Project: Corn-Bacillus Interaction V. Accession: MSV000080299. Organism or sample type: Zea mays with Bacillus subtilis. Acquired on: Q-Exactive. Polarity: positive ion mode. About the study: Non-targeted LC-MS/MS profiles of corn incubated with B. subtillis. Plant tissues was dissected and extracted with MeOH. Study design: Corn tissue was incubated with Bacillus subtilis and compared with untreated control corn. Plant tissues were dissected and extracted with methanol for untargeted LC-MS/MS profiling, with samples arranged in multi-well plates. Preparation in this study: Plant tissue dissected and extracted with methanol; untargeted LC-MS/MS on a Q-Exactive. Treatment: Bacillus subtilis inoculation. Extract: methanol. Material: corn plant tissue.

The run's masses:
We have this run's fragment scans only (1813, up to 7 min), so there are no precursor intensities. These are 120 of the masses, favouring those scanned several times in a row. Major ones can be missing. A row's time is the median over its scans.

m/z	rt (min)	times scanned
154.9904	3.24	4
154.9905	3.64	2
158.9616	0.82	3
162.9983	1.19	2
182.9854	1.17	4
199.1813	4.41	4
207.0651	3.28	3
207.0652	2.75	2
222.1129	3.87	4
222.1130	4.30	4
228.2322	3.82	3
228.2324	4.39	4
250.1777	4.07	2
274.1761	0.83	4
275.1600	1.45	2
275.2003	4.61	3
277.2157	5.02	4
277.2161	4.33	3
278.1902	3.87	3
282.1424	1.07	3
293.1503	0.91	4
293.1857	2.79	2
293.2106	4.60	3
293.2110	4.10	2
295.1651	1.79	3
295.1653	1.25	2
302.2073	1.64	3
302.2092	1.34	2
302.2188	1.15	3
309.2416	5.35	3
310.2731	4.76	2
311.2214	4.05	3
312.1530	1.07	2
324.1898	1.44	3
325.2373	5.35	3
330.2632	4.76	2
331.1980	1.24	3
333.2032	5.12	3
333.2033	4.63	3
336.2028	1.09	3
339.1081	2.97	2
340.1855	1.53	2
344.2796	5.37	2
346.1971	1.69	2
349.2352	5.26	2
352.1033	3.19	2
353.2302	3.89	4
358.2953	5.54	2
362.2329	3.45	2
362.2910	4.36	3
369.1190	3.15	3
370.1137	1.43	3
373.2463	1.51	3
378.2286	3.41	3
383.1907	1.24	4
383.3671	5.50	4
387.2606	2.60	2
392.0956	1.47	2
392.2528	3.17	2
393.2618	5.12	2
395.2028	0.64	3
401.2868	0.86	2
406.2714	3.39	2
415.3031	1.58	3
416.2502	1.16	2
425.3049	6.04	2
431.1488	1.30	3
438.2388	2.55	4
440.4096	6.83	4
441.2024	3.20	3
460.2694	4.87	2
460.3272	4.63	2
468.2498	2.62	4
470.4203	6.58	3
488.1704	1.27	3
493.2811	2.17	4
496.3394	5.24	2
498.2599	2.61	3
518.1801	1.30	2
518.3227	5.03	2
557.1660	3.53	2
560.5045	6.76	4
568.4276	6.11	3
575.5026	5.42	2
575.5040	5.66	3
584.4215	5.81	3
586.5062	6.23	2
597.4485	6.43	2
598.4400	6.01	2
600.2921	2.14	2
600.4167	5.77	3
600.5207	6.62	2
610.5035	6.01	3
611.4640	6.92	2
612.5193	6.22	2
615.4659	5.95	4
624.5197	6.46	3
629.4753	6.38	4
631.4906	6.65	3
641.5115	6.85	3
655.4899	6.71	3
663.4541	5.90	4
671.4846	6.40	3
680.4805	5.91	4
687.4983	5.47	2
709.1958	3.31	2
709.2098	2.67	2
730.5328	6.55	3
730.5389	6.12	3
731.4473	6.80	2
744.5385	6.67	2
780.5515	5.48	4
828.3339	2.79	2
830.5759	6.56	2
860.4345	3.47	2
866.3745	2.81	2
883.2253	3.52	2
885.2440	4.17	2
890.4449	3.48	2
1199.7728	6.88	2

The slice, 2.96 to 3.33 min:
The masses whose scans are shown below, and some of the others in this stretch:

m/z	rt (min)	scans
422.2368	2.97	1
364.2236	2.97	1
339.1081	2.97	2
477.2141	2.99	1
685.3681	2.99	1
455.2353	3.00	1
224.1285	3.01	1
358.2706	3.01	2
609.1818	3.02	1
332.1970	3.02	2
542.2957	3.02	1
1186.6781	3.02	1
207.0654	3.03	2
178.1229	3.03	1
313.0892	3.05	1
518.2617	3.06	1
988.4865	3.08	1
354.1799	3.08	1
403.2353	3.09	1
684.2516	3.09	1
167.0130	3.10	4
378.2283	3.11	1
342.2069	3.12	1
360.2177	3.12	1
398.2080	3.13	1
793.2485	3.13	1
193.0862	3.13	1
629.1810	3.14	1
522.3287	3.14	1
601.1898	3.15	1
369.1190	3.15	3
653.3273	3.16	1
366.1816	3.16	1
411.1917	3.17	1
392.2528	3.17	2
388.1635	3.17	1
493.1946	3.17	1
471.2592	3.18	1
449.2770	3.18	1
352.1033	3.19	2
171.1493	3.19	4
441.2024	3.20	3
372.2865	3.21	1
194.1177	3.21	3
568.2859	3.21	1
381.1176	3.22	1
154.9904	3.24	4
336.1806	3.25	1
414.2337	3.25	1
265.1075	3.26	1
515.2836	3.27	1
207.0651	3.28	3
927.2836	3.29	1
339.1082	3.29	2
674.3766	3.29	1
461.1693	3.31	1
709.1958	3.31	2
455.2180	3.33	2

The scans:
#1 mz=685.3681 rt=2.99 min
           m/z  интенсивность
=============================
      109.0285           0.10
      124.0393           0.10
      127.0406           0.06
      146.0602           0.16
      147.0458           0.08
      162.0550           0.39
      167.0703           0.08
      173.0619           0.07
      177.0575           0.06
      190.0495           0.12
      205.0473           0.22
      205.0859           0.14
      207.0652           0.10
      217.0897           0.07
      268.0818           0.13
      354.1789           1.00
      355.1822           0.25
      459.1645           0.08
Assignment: [2M+Na]+ of C18H25N3O3; a weak lead is COC(=O)C(Cc1c[nH]c2ccccc12)NC(=O)C(N)CC(C)C or something close to it. Likely class: Carboxylic acids and derivatives. This ion alone may not settle the call.
Peak formulas, by exact mass:
205.0859 = C12H13O3+
190.0495 = C10H8NO3+
167.0703 = C9H11O3+
162.0550 = C9H8NO2+
146.0602 = C9H8NO+
124.0393 = C6H6NO2+
109.0285 = C6H5O2+

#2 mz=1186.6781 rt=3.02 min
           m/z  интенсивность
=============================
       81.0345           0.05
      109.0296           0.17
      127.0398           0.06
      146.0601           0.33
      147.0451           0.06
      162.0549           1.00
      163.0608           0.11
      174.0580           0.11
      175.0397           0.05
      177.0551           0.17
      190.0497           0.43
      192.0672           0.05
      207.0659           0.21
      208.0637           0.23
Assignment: Low-mass fragments fit 127.0398 C6H7O3+, 81.0345 C5H5O+. No confident formula. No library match.

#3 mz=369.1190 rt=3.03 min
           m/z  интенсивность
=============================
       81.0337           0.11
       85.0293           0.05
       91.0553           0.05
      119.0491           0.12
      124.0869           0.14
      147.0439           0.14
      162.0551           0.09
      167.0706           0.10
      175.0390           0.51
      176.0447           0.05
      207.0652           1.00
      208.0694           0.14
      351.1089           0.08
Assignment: The ion is C17H21O9+. Likely class: Cinnamic acids and derivatives.
Peak formulas, by exact mass:
351.1089 = C17H19O8+ (H2O lost)
207.0652 = C11H11O4+
175.0390 = C10H7O3+
167.0706 = C9H11O3+
147.0439 = C9H7O2+
119.0491 = C8H7O+
91.0553 = C7H7+
85.0293 = C4H5O2+
81.0337 = C5H5O+

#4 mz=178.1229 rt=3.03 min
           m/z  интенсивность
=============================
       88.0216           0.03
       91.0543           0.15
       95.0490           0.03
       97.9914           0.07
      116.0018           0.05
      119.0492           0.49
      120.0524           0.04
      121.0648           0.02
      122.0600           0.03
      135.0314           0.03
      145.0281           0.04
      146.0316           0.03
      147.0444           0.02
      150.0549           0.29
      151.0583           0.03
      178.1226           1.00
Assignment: The ion is C11H16NO+.
Peak formulas, by exact mass:
178.1226 = C11H16NO+ precursor
122.0600 = C7H8NO+ (C4H8 lost)
121.0648 = C8H9O+ (C3H7N lost)
119.0492 = C8H7O+ (C3H9N lost)
95.0490 = C6H7O+ (C5H9N lost)
91.0543 = C7H7+ (C4H9NO lost)

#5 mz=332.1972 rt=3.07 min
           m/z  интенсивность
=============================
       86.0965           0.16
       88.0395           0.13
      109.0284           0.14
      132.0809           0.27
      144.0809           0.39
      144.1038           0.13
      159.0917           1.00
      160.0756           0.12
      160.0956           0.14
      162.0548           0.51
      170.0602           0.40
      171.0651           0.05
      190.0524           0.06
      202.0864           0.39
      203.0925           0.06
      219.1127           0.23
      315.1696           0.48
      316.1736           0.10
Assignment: Comes out with scan 1, and together they fit one molecule, C18H25N3O3, as [2M+Na]+ there and [M+H]+ here. That would make the ion C18H26N3O3+.
Peak formulas, by exact mass:
315.1696 = C18H23N2O3+ (NH3 lost)
219.1127 = C12H15N2O2+
202.0864 = C12H12NO2+
170.0602 = C11H8NO+
162.0548 = C9H8NO2+
160.0756 = C10H10NO+
159.0917 = C10H11N2+
144.0809 = C10H10N+
132.0809 = C9H10N+
109.0284 = C6H5O2+
88.0395 = C3H6NO2+
86.0965 = C5H12N+

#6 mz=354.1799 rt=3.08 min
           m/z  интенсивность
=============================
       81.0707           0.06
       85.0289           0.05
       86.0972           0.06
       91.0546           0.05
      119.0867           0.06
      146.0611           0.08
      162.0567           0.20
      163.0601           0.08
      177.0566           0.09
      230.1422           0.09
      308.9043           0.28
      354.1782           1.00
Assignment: C18H25N3NaO3+; most likely C18H25N3O3 as [M+Na]+. No structure assigned. Likely class: Carboxylic acids and derivatives. This ion alone may not settle the call.
Peak formulas, by exact mass:
354.1782 = C18H25N3NaO3+ precursor
230.1422 = C14H18N2O+•
177.0566 = C13H7N+•
146.0611 = C9H8NO+
91.0546 = C7H7+
86.0972 = C5H12N+
85.0289 = C4H5O2+
81.0707 = C6H9+

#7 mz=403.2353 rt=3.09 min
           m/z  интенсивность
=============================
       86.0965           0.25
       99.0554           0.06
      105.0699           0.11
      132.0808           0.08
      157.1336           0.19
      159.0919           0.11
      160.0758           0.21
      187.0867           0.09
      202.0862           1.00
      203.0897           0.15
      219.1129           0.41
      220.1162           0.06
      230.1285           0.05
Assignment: Low-mass fragments fit 159.0919 C10H11N2+, 132.0808 C9H10N+, 105.0699 C8H9+, 99.0554 C4H7N2O+, 86.0965 C5H12N+. No confident formula. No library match.

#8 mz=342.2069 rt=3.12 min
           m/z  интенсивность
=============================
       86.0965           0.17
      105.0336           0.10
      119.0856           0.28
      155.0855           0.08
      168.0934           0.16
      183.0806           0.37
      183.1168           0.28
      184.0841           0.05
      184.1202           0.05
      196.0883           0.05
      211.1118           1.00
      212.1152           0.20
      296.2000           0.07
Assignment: Best ion formula, uncertain: C21H28NO3+.
Peak formulas, by exact mass:
296.2000 = C20H26NO+ (CH2O2 lost)
211.1118 = C15H15O+
183.1168 = C14H15+
183.0806 = C13H11O+
168.0934 = C13H12+•
155.0855 = C12H11+
119.0856 = C9H11+
105.0336 = C7H5O+
86.0965 = C5H12N+

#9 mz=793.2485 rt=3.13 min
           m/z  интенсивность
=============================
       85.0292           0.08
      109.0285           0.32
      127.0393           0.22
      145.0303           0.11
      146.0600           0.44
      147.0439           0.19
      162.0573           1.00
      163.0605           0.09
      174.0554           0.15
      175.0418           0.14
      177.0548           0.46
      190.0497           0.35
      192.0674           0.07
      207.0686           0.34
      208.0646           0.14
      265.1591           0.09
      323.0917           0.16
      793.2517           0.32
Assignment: Low-mass fragments fit 85.0292 C4H5O2+. No confident formula. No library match.

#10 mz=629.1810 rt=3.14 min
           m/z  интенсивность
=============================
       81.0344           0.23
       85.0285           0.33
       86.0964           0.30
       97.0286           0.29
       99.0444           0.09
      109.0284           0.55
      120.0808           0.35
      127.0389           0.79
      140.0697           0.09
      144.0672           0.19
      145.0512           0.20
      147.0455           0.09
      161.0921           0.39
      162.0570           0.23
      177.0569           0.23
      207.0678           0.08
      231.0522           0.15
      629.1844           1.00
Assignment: Low-mass fragments fit 120.0808 C8H10N+, 99.0444 C5H7O2+, 86.0964 C5H12N+, 85.0285 C4H5O2+, 81.0344 C5H5O+. No confident formula. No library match.

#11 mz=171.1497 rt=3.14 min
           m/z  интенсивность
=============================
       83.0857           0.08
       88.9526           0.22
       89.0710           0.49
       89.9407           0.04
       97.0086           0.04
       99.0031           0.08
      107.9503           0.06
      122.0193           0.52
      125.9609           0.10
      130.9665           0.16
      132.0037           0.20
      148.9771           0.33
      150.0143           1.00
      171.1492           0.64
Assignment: Best ion formula, uncertain: C9H19N2O+. This spectrum alone may not be enough to confirm it. Much of the strong signal is not assigned to this ion.

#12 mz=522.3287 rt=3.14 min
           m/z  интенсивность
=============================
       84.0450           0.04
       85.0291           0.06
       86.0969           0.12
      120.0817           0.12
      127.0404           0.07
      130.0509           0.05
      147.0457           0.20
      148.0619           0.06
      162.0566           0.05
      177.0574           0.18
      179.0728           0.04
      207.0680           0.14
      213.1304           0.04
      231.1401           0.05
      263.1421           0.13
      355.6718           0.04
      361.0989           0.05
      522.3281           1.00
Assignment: Low-mass fragments fit 130.0509 C5H8NO3+, 120.0817 C8H10N+, 86.0969 C5H12N+, 85.0291 C4H5O2+, 84.0450 C4H6NO+. No confident formula. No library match.

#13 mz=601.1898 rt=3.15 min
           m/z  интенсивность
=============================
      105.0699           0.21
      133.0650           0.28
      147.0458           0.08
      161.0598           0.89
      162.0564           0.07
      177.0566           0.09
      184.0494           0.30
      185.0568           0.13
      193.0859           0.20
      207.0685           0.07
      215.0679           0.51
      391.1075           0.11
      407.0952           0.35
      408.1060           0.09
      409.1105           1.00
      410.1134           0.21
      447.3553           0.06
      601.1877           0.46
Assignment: C28H34NaO13+; most likely C28H34O13 as [M+Na]+. No structure assigned. This scan alone may not settle the call.
Peak formulas, by exact mass:
601.1877 = C28H34NaO13+ precursor
215.0679 = C11H12NaO3+
193.0859 = C11H13O3+
185.0568 = C10H10NaO2+
184.0494 = C10H9NaO2+•
161.0598 = C10H9O2+
133.0650 = C9H9O+
105.0699 = C8H9+
Ranked candidates for C28H34O13 [M+Na]+:
COc1cc(C=CCOC2OC(COC(=O)C=Cc3cc(OC)c(O)c(OC)c3)C(O)C(O)C2O)cc(OC)c1O (in silico), p=14%
something else, p=86%

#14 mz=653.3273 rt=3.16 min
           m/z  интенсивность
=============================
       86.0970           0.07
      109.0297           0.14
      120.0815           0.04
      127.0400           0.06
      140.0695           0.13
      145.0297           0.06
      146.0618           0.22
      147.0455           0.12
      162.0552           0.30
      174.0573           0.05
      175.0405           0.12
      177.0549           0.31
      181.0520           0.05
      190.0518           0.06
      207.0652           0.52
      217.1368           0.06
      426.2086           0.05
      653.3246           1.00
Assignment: Low-mass fragments fit 127.0400 C6H7O3+, 120.0815 C8H10N+, 86.0970 C5H12N+. No confident formula. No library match.

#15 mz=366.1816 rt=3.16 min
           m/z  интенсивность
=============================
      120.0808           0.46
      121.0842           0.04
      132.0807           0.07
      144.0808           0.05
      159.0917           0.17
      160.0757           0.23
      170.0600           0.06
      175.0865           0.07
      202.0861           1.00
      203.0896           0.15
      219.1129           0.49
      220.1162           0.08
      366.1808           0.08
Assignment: Likely COC(=O)C(Cc1c[nH]c2ccccc12)NC(=O)C(N)Cc1ccccc1 or a close isomer (C21H23N3O3, [M+H]+). Likely class: Carboxylic acids and derivatives.
Peak formulas, by exact mass:
366.1808 = C21H24N3O3+ precursor
219.1129 = C12H15N2O2+
202.0861 = C12H12NO2+
175.0865 = C10H11N2O+
170.0600 = C11H8NO+
160.0757 = C10H10NO+
159.0917 = C10H11N2+
144.0808 = C10H10N+
132.0807 = C9H10N+
120.0808 = C8H10N+

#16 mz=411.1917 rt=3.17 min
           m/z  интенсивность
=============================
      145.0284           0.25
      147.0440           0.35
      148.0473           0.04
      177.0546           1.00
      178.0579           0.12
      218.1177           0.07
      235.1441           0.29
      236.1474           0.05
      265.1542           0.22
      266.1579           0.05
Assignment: Likely COc1cc(C=CC(=O)NCCCCNC(=O)C=Cc2ccc(O)cc2)ccc1O (C23H26N2O5, [M+H]+). Likely class: Cinnamic acids and derivatives.
Peak formulas, by exact mass:
265.1542 = C14H21N2O3+
235.1441 = C13H19N2O2+ (piece *NCCCCNC(=O)C=Cc1ccc(O)cc1)
218.1177 = C13H16NO2+ (piece *CCCCNC(=O)C=Cc1ccc(O)cc1)
177.0546 = C10H9O3+ feruloyl acylium
147.0440 = C9H7O2+ coumaroyl acylium
145.0284 = C9H5O2+
Ranked candidates for C23H26N2O5 [M+H]+:
COc1cc(C=CC(=O)NCCCCNC(=O)C=Cc2ccc(O)cc2)ccc1O, p=71%
Coumaroyl feruloylputrescine, COc1cc(C=CC(=O)N(CCCCN)C(=O)C=Cc2ccc(O)cc2)ccc1O, p=4%
something else, p=25%

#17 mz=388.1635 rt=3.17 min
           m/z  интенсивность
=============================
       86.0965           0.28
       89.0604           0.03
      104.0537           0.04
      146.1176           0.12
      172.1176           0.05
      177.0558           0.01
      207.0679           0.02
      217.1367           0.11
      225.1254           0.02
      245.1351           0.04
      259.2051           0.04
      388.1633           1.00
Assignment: Elutes with scan 15, and together they fit one molecule, C21H23N3O3, as [M+H]+ there and [M+Na]+ here. Likely COC(=O)C(Cc1c[nH]c2ccccc12)NC(=O)C(N)Cc1ccccc1 or a close isomer (C21H23N3O3, [M+Na]+). Likely class: Carboxylic acids and derivatives. This ion alone may not settle the call.
Peak formulas, by exact mass:
388.1633 = C21H23N3NaO3+ precursor
225.1254 = C14H18NaO+
177.0558 = C10H9O3+
146.1176 = C7H16NO2+
86.0965 = C5H12N+

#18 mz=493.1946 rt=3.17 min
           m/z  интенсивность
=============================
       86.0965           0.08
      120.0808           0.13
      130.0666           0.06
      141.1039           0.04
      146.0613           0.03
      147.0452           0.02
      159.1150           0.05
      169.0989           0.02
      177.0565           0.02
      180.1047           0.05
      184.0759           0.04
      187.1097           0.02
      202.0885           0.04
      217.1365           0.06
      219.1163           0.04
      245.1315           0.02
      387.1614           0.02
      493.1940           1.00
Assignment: Low-mass fragments fit 120.0808 C8H10N+, 86.0965 C5H12N+. No confident formula. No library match.

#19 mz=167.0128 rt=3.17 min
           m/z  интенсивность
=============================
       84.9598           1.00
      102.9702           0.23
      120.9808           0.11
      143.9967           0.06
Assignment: Likely calcium adduct ion: CaC5H7N2O2+.

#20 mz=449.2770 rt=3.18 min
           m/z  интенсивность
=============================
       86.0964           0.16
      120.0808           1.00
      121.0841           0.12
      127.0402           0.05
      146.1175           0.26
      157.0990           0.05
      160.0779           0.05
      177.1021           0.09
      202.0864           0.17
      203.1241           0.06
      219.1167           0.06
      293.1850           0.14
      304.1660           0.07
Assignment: Best ion formula, uncertain: C23H37N4O5+.
Peak formulas, by exact mass:
304.1660 = C16H22N3O3+
293.1850 = C16H25N2O3+
219.1167 = C17H15+
202.0864 = C12H12NO2+
177.1021 = C10H13N2O+
146.1175 = C7H16NO2+
120.0808 = C8H10N+
86.0964 = C5H12N+

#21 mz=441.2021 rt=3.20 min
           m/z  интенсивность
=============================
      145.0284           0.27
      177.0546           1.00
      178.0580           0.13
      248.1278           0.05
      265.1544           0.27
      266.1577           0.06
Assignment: Putatively Diferuloyl putrescine (C24H28N2O6, [M+H]+): COc1cc(C=CC(=O)NCCCCNC(=O)C=Cc2ccc(O)c(OC)c2)ccc1O. Belongs to Benzenoids / Phenols.
Peak formulas, by exact mass:
265.1544 = C14H21N2O3+ (piece *NCCCCNC(=O)C=Cc1ccc(O)c(OC)c1)
248.1278 = C14H18NO3+ (piece *CCCCNC(=O)C=Cc1ccc(O)c(OC)c1)
177.0546 = C10H9O3+ feruloyl acylium
145.0284 = C9H5O2+

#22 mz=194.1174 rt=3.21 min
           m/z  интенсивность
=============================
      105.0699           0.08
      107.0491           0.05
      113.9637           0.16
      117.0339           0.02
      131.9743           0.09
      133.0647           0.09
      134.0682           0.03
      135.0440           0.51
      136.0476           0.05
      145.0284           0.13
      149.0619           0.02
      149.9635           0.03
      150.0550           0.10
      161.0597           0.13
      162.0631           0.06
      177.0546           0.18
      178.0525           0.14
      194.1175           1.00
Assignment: Best ion formula, uncertain: C11H16NO2+.

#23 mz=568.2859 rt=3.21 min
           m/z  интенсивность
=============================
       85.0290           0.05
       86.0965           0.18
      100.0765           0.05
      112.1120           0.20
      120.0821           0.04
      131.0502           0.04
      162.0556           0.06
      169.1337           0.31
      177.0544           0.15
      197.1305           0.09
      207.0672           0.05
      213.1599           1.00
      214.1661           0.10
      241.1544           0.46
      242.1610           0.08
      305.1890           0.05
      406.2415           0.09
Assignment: Best ion formula, uncertain: C27H42N3O10+.
Peak formulas, by exact mass:
406.2415 = C19H36NO8+
305.1890 = C22H25O+
241.1544 = C12H21N2O3+
213.1599 = C11H21N2O2+
177.0544 = C10H9O3+
169.1337 = C9H17N2O+
162.0556 = C9H8NO2+
131.0502 = C9H7O+
112.1120 = C7H14N+
100.0765 = C5H10NO+
86.0965 = C5H12N+
85.0290 = C4H5O2+

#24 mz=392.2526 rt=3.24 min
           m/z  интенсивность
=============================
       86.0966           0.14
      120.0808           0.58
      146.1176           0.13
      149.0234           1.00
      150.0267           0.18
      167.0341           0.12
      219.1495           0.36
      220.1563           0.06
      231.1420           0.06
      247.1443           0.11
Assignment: C21H34N3O4+; most likely C21H33N3O4 as [M+H]+. No structure assigned. Likely class: Polypeptides.
Peak formulas, by exact mass:
247.1443 = C14H19N2O2+
219.1495 = C13H19N2O+
167.0341 = C8H7O4+
149.0234 = C8H5O3+
146.1176 = C7H16NO2+
120.0808 = C8H10N+
86.0966 = C5H12N+

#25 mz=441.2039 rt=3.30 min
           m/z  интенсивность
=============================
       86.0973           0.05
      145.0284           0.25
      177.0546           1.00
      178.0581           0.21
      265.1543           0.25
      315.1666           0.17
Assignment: Formula C24H28N2O6, ion [M+H]+. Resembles Diferuloyl putrescine (COc1cc(C=CC(=O)NCCCCNC(=O)C=Cc2ccc(O)c(OC)c2)ccc1O) but not peak for peak; possibly an isomer. Belongs to Benzenoids / Phenols.
Peak formulas, by exact mass:
265.1543 = C14H21N2O3+
177.0546 = C10H9O3+
145.0284 = C9H5O2+

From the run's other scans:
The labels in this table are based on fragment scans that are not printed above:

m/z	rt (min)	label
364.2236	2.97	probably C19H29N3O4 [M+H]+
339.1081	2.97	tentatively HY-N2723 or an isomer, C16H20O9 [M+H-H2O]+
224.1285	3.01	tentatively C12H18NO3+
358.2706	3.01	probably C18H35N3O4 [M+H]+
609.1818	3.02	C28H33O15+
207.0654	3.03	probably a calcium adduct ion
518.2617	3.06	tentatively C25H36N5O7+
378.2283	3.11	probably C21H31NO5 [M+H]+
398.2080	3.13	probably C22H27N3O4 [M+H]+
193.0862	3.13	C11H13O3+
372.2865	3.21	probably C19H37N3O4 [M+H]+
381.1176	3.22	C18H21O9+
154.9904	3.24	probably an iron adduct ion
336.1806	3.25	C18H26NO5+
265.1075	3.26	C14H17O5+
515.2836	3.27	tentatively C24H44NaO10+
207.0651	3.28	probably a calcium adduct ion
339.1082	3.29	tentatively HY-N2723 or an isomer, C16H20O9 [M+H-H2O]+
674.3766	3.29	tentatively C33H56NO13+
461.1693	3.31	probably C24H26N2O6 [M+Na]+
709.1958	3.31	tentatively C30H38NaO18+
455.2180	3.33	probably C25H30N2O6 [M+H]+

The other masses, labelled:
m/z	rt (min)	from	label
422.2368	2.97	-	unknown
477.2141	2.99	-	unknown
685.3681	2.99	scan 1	tentatively COC(=O)C(Cc1c[nH]c2ccccc12)NC(=O)C(N)CC(C)C or an isomer, C18H25N3O3 [2M+Na]+
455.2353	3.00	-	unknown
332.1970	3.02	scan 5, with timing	probably [M+H]+ of the molecule that gives 685.3681 (tentatively COC(=O)C(Cc1c[nH]c2ccccc12)NC(=O)C(N)CC(C)C or an isomer)
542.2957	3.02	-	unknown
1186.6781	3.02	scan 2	unknown
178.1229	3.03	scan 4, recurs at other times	C11H16NO+ (perhaps background, or a peak's tail)
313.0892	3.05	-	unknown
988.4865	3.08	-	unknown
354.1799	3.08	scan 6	probably C18H25N3O3 [M+Na]+
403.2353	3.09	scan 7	unknown
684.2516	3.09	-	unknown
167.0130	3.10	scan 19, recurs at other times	probably a calcium adduct ion (perhaps background, or a peak's tail)
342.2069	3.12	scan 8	tentatively C21H28NO3+
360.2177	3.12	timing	probably [M+H-H2O]+ of the molecule that gives 378.2283 (C21H31NO5)
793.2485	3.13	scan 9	unknown
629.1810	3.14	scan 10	unknown
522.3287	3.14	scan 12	unknown
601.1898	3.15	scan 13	probably C28H34O13 [M+Na]+
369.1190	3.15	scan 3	C17H21O9+
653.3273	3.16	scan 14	unknown
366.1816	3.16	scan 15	likely COC(=O)C(Cc1c[nH]c2ccccc12)NC(=O)C(N)Cc1ccccc1 or an isomer, C21H23N3O3 [M+H]+
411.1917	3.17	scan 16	likely COc1cc(C=CC(=O)NCCCCNC(=O)C=Cc2ccc(O)cc2)ccc1O, C23H26N2O5 [M+H]+
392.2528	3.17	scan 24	probably C21H33N3O4 [M+H]+
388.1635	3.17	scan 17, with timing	probably [M+Na]+ of the molecule that gives 366.1816 (C21H23N3O3)
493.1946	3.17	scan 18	unknown
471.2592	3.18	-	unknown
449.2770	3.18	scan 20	tentatively C23H37N4O5+
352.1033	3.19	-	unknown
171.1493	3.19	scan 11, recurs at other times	tentatively C9H19N2O+ (the spectrum may be mixed) (perhaps background, or a peak's tail)
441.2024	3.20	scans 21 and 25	putatively Diferuloyl putrescine, C24H28N2O6 [M+H]+
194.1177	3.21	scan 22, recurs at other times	tentatively C11H16NO2+ (perhaps background, or a peak's tail)
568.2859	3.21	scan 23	tentatively C27H42N3O10+
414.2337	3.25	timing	probably [M+Na]+ of the molecule that gives 392.2528 (C21H33N3O4)
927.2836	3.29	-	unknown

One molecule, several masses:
- At 2.99 min, 2 masses probably come from one molecule, tentatively COC(=O)C(Cc1c[nH]c2ccccc12)NC(=O)C(N)CC(C)C or an isomer (C18H25N3O3): 685.3681 [2M+Na]+ and 332.1970 [M+H]+.
- At 3.11 min, 2 masses probably come from one molecule, C21H31NO5: 378.2283 [M+H]+ and 360.2177 [M+H-H2O]+.
- At 3.16 min, 2 masses probably come from one molecule, likely COC(=O)C(Cc1c[nH]c2ccccc12)NC(=O)C(N)Cc1ccccc1 or an isomer (C21H23N3O3): 366.1816 [M+H]+ and 388.1635 [M+Na]+.
- At 3.17 min, 2 masses probably come from one molecule, C21H33N3O4: 392.2528 [M+H]+ and 414.2337 [M+Na]+.